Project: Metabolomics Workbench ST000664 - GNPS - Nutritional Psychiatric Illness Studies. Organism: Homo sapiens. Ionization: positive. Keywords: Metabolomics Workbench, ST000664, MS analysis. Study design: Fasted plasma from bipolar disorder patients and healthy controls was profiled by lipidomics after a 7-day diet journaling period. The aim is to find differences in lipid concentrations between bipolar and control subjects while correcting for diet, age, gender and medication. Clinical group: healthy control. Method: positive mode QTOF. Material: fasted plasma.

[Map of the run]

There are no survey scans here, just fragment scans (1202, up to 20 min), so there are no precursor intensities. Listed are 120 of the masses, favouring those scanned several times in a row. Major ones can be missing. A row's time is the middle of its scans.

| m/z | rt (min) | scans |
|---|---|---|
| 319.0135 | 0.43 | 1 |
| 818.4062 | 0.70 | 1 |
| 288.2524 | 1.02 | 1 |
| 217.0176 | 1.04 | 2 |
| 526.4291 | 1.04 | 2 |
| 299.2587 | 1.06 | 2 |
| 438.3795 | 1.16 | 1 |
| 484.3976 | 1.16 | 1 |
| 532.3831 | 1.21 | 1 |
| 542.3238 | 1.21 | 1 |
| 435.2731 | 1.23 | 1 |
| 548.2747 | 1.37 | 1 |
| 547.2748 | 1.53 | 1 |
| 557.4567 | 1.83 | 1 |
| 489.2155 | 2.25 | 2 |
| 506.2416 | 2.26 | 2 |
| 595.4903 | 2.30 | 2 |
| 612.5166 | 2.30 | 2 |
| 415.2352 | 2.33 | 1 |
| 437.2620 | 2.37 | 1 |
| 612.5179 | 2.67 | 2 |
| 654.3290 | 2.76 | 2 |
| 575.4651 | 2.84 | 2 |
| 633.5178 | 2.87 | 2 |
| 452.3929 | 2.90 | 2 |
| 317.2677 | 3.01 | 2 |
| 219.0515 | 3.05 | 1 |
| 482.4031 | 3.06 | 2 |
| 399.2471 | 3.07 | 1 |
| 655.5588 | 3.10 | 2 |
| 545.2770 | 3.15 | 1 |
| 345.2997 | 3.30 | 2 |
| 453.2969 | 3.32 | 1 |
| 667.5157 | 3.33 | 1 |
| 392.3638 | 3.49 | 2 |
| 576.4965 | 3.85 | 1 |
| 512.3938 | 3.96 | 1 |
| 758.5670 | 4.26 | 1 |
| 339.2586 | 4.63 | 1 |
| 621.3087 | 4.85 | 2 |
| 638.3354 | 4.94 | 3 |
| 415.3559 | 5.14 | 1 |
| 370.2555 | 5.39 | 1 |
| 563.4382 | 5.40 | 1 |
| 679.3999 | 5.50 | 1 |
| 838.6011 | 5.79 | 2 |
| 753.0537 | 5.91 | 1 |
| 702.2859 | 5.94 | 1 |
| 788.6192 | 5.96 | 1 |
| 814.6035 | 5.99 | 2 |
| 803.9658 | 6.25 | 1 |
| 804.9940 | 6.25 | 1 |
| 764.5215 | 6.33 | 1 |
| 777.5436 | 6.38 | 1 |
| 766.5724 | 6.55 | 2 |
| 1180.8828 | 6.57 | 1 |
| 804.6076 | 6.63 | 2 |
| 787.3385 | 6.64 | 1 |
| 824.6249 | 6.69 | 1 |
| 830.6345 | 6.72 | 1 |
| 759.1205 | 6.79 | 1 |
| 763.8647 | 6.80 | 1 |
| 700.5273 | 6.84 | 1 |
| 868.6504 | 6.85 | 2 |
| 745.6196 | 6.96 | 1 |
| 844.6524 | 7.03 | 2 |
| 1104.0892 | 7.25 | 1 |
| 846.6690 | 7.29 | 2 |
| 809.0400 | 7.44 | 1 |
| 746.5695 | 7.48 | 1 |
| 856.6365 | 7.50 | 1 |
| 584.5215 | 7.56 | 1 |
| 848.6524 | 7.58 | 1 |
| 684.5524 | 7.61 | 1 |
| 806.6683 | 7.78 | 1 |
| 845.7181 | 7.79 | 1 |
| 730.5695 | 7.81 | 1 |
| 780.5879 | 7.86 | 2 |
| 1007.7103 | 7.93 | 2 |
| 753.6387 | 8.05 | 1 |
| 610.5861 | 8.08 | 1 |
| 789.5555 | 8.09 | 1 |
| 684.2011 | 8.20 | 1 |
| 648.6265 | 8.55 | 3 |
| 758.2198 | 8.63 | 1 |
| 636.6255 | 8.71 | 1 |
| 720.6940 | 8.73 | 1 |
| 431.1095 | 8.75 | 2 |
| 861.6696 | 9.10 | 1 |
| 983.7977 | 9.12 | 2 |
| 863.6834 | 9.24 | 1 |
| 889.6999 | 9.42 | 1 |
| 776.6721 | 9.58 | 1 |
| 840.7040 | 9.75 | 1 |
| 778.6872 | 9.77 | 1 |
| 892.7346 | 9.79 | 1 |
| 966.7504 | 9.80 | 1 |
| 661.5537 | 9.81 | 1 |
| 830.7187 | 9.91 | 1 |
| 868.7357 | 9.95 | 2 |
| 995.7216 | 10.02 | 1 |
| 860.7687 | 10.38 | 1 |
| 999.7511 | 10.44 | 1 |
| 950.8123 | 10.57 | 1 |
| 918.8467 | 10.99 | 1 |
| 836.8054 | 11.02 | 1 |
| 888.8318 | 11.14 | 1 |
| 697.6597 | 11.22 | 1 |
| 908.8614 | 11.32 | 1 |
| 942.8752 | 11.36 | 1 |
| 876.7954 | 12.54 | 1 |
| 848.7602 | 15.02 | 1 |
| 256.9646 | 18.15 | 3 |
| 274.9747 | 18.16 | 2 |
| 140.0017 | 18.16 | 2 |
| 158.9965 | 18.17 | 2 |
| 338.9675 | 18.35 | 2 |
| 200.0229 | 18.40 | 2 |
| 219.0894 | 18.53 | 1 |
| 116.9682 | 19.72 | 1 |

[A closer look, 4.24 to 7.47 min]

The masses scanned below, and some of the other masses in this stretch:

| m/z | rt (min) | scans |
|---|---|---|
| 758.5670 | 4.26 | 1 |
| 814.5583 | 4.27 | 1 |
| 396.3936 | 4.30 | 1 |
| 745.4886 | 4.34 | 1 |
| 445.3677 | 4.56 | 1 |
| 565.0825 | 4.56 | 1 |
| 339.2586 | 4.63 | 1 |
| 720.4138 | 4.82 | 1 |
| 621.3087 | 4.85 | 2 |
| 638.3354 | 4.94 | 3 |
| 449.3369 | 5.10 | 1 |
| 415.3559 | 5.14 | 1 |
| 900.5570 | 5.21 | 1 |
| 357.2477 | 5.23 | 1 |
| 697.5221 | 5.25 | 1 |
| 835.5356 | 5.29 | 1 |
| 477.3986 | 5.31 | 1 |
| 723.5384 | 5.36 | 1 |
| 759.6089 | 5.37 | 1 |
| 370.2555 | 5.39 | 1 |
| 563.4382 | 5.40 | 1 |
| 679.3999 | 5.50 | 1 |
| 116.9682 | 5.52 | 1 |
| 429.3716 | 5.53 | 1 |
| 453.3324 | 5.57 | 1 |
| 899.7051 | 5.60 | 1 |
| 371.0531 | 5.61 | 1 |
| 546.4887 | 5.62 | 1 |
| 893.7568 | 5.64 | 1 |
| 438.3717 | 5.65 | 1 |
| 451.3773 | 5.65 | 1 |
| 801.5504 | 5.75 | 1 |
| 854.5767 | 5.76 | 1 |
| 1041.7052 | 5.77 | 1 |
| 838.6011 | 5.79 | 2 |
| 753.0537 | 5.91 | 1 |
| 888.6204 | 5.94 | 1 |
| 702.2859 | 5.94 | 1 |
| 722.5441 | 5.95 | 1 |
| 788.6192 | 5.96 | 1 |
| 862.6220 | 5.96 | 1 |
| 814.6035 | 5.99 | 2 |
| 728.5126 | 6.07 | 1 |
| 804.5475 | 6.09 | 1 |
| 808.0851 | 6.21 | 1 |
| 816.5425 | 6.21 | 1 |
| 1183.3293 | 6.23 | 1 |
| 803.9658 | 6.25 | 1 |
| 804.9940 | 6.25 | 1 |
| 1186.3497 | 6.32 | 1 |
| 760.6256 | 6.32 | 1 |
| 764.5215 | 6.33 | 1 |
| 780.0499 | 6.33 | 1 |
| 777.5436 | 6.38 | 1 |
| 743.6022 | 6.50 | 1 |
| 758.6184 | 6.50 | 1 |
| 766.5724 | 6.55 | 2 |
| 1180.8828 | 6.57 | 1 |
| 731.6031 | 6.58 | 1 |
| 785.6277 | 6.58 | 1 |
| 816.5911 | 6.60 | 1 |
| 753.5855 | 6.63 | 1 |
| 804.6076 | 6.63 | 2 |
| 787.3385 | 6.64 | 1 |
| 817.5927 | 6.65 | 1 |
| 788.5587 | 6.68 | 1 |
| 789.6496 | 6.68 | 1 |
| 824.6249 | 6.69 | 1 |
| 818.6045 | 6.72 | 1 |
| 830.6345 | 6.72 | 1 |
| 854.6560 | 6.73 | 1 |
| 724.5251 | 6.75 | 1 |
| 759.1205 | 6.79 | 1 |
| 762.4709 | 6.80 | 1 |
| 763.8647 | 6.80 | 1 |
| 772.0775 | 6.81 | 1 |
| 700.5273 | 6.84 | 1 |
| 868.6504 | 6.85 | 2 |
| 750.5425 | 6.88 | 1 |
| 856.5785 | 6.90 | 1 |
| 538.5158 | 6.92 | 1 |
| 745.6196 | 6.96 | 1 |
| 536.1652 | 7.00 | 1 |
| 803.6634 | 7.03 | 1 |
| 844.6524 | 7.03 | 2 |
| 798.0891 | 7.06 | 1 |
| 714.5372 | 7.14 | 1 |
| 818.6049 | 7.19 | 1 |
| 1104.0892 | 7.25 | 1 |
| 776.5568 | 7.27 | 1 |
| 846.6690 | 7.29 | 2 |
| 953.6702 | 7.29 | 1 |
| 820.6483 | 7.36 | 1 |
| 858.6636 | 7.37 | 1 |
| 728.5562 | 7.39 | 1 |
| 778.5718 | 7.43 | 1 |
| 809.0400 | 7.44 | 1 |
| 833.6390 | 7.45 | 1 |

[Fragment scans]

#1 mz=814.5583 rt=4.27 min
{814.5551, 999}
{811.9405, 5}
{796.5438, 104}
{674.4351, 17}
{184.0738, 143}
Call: Ion C44H81NO10P+, likely [M+H]+ of C44H80NO10P; structure open.
Annotated peaks: 184.0738 C5H15NO4P+; 674.4351 C35H65NO9P+ (loss of C9H16O); 796.5438 C44H79NO9P+ (loss of H2O); 814.5551 precursor

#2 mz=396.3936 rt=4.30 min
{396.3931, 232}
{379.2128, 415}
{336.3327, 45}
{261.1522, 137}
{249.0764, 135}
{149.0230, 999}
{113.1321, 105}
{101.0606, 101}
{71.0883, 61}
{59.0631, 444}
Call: Small ions: 113.1321 C8H17+, 101.0606 C5H9O2+.

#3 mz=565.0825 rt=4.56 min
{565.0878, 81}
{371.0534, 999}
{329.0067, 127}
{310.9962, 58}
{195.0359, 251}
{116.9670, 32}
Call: Ranked ion formulas (unconfirmed): C27H22N2O8PS+, score 0.10.

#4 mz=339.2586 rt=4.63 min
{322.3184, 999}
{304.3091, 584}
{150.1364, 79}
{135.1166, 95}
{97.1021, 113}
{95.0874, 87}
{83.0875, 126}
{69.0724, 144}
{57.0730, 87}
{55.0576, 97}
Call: Small ions: 97.1021 C7H13+.

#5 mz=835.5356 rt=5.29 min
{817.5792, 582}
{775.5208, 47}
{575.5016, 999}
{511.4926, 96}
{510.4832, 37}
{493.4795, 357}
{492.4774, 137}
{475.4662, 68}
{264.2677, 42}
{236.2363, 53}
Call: Ion C43H80O13P+, likely [M+H]+ of C43H79O13P; structure open. Likely class: Glycerophospholipids.
Annotated peaks: 493.4795 C36H61+; 575.5016 C37H67O4+

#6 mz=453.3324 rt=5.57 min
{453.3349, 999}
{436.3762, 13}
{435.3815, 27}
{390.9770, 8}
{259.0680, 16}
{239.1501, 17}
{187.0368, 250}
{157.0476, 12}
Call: A weak lead: MG 22:0, C25H50O4, [M+K]+. Another ion of the same compound would help confirm this.
Annotated peaks: 187.0368 C6H12KO4+; 453.3349 precursor

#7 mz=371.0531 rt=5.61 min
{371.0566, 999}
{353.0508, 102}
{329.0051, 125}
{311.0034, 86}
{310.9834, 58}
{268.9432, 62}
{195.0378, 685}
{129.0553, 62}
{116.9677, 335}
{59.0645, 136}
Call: Likely metal adduct ion.

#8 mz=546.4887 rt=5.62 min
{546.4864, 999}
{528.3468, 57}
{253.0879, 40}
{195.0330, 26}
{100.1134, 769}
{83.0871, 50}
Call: Ranked ion formulas (unconfirmed): C35H64NO3+, score 0.39. Small ions: 100.1134 C6H14N+.

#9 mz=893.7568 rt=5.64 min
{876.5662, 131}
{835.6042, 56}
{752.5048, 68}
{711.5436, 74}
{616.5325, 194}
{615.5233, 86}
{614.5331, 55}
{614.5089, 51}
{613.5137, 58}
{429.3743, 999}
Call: Tentative composition C58H101O6+.
Annotated peaks: 429.3743 C29H49O2+

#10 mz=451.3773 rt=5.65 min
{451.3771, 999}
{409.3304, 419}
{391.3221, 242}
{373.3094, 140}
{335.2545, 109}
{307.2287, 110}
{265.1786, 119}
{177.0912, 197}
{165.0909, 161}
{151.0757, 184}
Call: Tentative composition C28H51O4+. A better scan would help confirm this.
Annotated peaks: 151.0757 C9H11O2+; 165.0909 C10H13O2+; 177.0912 C11H13O2+; 265.1786 C16H25O3+ (loss of C12H26O); 307.2287 C19H31O3+ (loss of C9H20O); 373.3094 C25H41O2+; 391.3221 C25H43O3+ (loss of C3H8O); 409.3304 C25H45O4+ (loss of C3H6); 451.3771 precursor

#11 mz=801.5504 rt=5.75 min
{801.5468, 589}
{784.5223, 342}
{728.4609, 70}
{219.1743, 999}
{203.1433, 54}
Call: [M+NH4]+ of C48H69N3O6; best candidate, uncertain: Irganox 3114, CC(C)(C)c1cc(Cn2c(=O)n(Cc3cc(C(C)(C)C)c(O)c(C(C)(C)C)c3)c(=O)n(Cc3cc(C(C)(C)C)c(O)c(C(C)(C)C)c3)c2=O)cc(C(C)(C)C)c1O. Likely class: Benzene and substituted derivatives.
Annotated peaks: 203.1433 C14H19O+; 219.1743 C15H23O+; 728.4609 C44H62N3O6+ (loss of C4H11N); 784.5223 C48H70N3O6+ (loss of NH3); 801.5468 precursor
Possible structures for C48H69N3O6 [M+NH4]+ (probability): Irganox 3114, CC(C)(C)c1cc(Cn2c(=O)n(Cc3cc(C(C)(C)C)c(O)c(C(C)(C)C)c3)c(=O)n(Cc3cc(C(C)(C)C)c(O)c(C(C)(C)C)c3)c2=O)cc(C(C)(C)C)c1O (66%); something else (34%)

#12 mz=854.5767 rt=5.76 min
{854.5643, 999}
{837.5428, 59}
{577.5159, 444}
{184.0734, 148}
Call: Tentative composition C43H85NO13P+.
Annotated peaks: 184.0734 C5H15NO4P+

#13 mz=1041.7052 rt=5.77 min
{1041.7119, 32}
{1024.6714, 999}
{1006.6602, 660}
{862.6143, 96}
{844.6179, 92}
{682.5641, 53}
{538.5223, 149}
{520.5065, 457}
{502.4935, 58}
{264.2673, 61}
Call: Ion C52H101N2O18+, likely [M+NH4]+ of C52H97NO18; structure open.

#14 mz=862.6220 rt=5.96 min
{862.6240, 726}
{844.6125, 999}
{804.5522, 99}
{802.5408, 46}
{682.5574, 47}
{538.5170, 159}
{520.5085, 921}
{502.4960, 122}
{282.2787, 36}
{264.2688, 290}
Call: A weak lead: Hex2Cer 34:1;O2, C46H87NO13, [M+H]+.
Annotated peaks: 264.2688 C18H34N+; 502.4960 C34H64NO+; 520.5085 C34H66NO2+; 538.5170 C34H68NO3+; 682.5574 C40H76NO7+ (loss of C6H12O6); 804.5522 C42H78NO13+ (loss of C4H10); 844.6125 C46H86NO12+ (loss of H2O); 862.6240 precursor

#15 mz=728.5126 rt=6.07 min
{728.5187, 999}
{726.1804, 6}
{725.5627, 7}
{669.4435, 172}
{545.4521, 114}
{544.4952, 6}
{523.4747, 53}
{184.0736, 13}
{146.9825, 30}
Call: Ion C38H76NNaO8P+, likely [M+Na]+ of C38H76NO8P; structure open. Likely class: Glycerophospholipids.
Annotated peaks: 146.9825 C2H5NaO4P+; 669.4435 C35H67NaO8P+ (loss of C3H9N); 728.5187 precursor

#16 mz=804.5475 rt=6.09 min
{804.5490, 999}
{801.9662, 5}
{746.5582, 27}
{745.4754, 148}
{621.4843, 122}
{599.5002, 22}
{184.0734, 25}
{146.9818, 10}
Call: Ion C44H80NNaO8P+, likely [M+Na]+ of C44H80NO8P; structure open. Likely class: Glycerophospholipids.
Annotated peaks: 146.9818 C2H5NaO4P+; 745.4754 C41H71NaO8P+ (loss of C3H9N); 804.5490 precursor

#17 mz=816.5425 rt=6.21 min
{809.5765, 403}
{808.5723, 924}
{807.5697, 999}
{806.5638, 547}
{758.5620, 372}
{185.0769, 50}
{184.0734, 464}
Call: Tentative composition C47H77NO8P+. What was isolated is the M+2 isotope of that ion.

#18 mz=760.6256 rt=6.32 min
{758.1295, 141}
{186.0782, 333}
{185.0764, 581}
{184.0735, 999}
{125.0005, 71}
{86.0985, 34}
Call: Tentative composition C43H87NO7P+. A better scan would help confirm this.

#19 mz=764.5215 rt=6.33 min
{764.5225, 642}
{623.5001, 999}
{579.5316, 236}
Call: Ion formula C43H75NO8P+; adduct and structure open.

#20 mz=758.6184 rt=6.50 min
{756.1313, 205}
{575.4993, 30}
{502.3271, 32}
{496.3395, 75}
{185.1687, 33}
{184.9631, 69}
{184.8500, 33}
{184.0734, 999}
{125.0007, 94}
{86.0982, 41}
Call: Ion C42H85N3O6P+, likely [M+NH4]+ of C42H81N2O6P; structure open.
Annotated peaks: 125.0007 C2H6O4P+

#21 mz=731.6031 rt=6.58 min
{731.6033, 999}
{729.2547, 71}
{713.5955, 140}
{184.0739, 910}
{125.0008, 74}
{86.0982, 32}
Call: Level 3: SM 36:1;O2 | C41H83N2O6P | [M+H]+.
Annotated peaks: 125.0008 C2H6O4P+; 184.0739 C5H15NO4P+; 713.5955 C41H82N2O5P+ (loss of H2O); 731.6033 precursor

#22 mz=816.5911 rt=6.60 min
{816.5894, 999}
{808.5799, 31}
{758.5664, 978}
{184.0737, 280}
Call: Ion C48H83NO7P+, likely [M+H]+ of C48H82NO7P; structure open. Likely class: Glycerophospholipids. A better scan would help confirm this.
Annotated peaks: 184.0737 C5H15NO4P+; 816.5894 precursor

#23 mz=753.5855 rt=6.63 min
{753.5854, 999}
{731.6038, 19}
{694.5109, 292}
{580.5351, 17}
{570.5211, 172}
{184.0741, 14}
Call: Comes out with scan 21, and together they fit one molecule, C41H83N2O6P, as [M+H]+ there and [M+Na]+ here. Probably SM 36:1;O2, C41H83N2O6P, as [M+Na]+.
Annotated peaks: 694.5109 C38H74NNaO6P+ (loss of C3H9N); 753.5854 precursor

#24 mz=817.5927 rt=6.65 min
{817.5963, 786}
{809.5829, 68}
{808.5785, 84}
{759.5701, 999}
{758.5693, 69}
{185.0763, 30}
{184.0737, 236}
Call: A weak lead: PC O-40:8, C48H82NO7P, [M+H]+. What was isolated is the M+1 isotope of that ion.

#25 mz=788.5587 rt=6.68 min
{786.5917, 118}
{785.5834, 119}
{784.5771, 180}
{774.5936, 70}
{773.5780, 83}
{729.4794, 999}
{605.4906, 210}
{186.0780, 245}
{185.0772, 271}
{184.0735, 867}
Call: Tentative composition C44H80NNaO7P+. Another ion of the same compound would help confirm this.
Annotated peaks: 729.4794 C41H71NaO7P+ (loss of C3H9N)

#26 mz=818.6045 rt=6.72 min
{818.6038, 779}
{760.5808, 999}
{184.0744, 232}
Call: Ion C48H85NO7P+, likely [M+H]+ of C48H84NO7P; structure open.
Annotated peaks: 184.0744 C5H15NO4P+; 818.6038 precursor

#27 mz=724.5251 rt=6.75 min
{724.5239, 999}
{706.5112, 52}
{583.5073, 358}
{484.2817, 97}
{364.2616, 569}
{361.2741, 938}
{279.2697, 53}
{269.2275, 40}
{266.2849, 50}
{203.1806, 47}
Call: A weak lead: PE O-36:5, C41H74NO7P, [M+H]+.
Annotated peaks: 203.1806 C15H23+; 266.2849 C18H36N+; 269.2275 C20H29+; 279.2697 C19H35O+; 361.2741 C23H37O3+; 484.2817 C25H43NO6P+; 583.5073 C39H67O3+ (loss of C2H8NO4P); 724.5239 precursor

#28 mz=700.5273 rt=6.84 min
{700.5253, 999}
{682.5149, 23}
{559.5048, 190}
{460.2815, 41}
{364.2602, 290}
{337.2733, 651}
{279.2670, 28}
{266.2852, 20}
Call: A weak lead: PE O-34:3, C39H74NO7P, [M+H]+.
Annotated peaks: 279.2670 C19H35O+; 337.2733 C21H37O3+; 364.2602 C18H39NO4P+; 460.2815 C23H43NO6P+; 700.5253 precursor

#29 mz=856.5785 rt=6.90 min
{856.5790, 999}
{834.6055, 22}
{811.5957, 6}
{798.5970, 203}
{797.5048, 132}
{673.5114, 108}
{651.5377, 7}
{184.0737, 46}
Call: Ion formula C48H84NNaO8P+; adduct and structure open. Likely class: Glycerophospholipids.
Annotated peaks: 797.5048 C45H75NaO8P+ (loss of C3H9N); 856.5790 precursor

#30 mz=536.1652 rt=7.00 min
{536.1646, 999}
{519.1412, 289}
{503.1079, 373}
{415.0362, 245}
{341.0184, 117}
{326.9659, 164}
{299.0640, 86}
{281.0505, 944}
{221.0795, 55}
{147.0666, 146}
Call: Likely siloxane background ion.

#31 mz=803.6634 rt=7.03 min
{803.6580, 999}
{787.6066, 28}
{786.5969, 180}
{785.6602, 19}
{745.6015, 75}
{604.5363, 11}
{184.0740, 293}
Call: Ion C45H92N2O7P+, likely [M+H]+ of C45H91N2O7P; structure open.
Annotated peaks: 184.0740 C5H15NO4P+; 785.6602 C45H90N2O6P+ (loss of H2O); 803.6580 precursor

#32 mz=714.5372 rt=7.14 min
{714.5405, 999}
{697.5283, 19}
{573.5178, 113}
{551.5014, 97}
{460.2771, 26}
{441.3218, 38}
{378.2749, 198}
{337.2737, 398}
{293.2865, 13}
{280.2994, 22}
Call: Tentative composition C40H77NO7P+.
Annotated peaks: 280.2994 C19H38N+; 337.2737 C21H37O3+; 378.2749 C19H41NO4P+; 551.5014 C35H67O4+ (loss of C5H10NO3P); 714.5405 precursor

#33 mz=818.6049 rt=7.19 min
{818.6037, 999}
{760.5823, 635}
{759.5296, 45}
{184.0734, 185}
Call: Probably PC O-40:7, C48H84NO7P, as [M+H]+.
Annotated peaks: 184.0734 C5H15NO4P+; 759.5296 C45H76O7P+ (loss of C3H9N); 818.6037 precursor

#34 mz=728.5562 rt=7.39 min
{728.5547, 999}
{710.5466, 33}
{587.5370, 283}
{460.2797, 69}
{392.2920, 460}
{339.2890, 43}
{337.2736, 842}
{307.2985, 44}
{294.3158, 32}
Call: A weak lead: PE O-36:3, C41H78NO7P, [M+H]+.
Annotated peaks: 307.2985 C21H39O+; 337.2736 C21H37O3+; 339.2890 C21H39O3+; 392.2920 C20H43NO4P+; 460.2797 C23H43NO6P+; 587.5370 C39H71O3+ (loss of C2H8NO4P); 728.5547 precursor

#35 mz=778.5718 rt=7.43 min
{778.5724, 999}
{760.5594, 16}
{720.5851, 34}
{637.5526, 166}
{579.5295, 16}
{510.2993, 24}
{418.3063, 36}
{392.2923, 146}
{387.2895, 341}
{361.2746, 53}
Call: A weak lead: PE O-40:6, C45H80NO7P, [M+H]+.
Annotated peaks: 361.2746 C23H37O3+; 387.2895 C25H39O3+; 418.3063 C22H45NO4P+; 510.2993 C27H45NO6P+; 760.5594 C45H79NO6P+ (loss of H2O); 778.5724 precursor

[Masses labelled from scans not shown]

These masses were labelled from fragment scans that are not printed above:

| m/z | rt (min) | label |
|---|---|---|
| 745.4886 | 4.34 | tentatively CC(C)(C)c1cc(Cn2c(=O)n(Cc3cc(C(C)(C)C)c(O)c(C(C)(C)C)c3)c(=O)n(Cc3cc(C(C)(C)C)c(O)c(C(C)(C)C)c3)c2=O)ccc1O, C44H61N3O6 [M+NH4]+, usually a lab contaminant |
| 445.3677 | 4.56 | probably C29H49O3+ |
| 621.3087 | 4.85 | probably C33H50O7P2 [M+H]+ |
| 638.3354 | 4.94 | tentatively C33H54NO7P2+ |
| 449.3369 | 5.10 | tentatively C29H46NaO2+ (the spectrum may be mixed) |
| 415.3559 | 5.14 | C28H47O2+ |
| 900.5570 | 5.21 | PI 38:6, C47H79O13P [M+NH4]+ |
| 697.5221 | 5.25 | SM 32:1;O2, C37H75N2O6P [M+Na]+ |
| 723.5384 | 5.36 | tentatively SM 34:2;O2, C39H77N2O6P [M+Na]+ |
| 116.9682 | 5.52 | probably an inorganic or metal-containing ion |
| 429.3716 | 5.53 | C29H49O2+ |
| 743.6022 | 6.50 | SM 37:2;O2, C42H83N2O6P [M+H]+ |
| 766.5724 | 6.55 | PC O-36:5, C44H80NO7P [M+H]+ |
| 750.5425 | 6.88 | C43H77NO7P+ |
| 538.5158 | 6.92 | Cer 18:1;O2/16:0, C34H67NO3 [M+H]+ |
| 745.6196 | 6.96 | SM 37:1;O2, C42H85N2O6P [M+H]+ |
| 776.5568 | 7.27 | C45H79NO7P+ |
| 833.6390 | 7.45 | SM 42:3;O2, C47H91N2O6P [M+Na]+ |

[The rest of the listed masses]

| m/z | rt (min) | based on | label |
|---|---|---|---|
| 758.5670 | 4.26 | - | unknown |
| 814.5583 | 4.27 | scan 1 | probably C44H80NO10P [M+H]+ |
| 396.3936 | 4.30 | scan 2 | unknown |
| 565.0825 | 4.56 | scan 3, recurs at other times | unknown (perhaps background, or a peak's tail) |
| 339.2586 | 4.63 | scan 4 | unknown |
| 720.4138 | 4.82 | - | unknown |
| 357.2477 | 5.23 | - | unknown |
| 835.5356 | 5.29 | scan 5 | probably C43H79O13P [M+H]+ |
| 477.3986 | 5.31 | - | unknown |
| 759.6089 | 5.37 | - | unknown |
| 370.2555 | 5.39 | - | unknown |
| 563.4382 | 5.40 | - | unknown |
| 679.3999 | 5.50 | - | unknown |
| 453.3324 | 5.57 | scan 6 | tentatively MG 22:0, C25H50O4 [M+K]+ |
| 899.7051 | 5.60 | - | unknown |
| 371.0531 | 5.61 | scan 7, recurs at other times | probably a metal adduct ion (perhaps background, or a peak's tail) |
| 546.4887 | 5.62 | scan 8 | unknown |
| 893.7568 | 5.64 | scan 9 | tentatively C58H101O6+ |
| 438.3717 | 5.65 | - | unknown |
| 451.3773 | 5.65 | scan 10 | tentatively C28H51O4+ |
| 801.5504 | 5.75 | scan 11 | tentatively Irganox 3114, C48H69N3O6 [M+NH4]+, usually a lab contaminant |
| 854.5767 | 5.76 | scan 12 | tentatively C43H85NO13P+ |
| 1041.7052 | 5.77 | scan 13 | probably C52H97NO18 [M+NH4]+ |
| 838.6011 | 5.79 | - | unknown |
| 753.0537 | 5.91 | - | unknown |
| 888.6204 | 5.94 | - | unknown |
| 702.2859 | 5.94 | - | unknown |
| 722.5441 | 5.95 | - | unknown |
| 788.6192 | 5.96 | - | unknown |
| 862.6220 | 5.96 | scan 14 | tentatively Hex2Cer 34:1;O2, C46H87NO13 [M+H]+ |
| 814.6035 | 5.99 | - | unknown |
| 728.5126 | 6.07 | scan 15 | probably C38H76NO8P [M+Na]+ |
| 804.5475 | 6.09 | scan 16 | probably C44H80NO8P [M+Na]+ |
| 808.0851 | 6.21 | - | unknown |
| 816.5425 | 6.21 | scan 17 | perhaps an isotope peak of C47H77NO8P+ |
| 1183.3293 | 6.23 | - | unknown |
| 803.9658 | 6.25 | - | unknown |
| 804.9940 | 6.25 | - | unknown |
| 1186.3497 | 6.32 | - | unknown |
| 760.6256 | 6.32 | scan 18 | tentatively C43H87NO7P+ |
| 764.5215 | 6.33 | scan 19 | probably C43H75NO8P+ |
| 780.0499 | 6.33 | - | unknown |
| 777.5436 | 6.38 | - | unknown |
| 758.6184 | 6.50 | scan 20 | probably C42H81N2O6P [M+NH4]+ |
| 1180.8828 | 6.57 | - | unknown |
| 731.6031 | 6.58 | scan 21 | SM 36:1;O2, C41H83N2O6P [M+H]+ |
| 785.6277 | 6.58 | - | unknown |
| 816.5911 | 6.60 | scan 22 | probably C48H82NO7P [M+H]+ |
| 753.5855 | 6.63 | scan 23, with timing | probably [M+Na]+ of the molecule that gives 731.6031 (SM 36:1;O2) |
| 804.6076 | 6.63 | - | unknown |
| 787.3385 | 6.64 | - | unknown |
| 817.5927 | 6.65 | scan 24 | perhaps an isotope peak of C48H83NO7P+ |
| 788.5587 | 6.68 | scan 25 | tentatively C44H80NNaO7P+ |
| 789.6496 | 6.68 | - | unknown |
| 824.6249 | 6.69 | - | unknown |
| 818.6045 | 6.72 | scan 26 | probably C48H84NO7P [M+H]+ |
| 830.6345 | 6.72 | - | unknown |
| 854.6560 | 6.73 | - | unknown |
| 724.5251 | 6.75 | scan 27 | tentatively PE O-36:5, C41H74NO7P [M+H]+ |
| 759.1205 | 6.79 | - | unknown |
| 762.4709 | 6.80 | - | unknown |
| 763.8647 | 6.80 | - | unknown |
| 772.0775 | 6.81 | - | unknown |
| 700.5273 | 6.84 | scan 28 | tentatively PE O-34:3, C39H74NO7P [M+H]+ |
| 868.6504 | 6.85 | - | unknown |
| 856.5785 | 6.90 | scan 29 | C48H84NNaO8P+ |
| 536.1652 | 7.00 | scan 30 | probably a siloxane background ion |
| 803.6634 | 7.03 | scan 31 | probably C45H91N2O7P [M+H]+ |
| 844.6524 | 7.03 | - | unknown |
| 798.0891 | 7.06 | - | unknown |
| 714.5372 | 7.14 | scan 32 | tentatively C40H77NO7P+ |
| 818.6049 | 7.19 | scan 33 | likely PC O-40:7, C48H84NO7P [M+H]+ |
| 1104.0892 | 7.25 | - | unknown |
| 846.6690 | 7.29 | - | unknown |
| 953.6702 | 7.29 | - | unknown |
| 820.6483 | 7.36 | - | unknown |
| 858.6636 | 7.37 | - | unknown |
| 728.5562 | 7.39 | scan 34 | tentatively PE O-36:3, C41H78NO7P [M+H]+ |
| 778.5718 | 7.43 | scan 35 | tentatively PE O-40:6, C45H80NO7P [M+H]+ |
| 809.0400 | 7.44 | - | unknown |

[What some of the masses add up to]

- At 6.58 min, 2 masses probably come from one molecule, SM 36:1;O2 (C41H83N2O6P): 731.6031 [M+H]+ and 753.5855 [M+Na]+.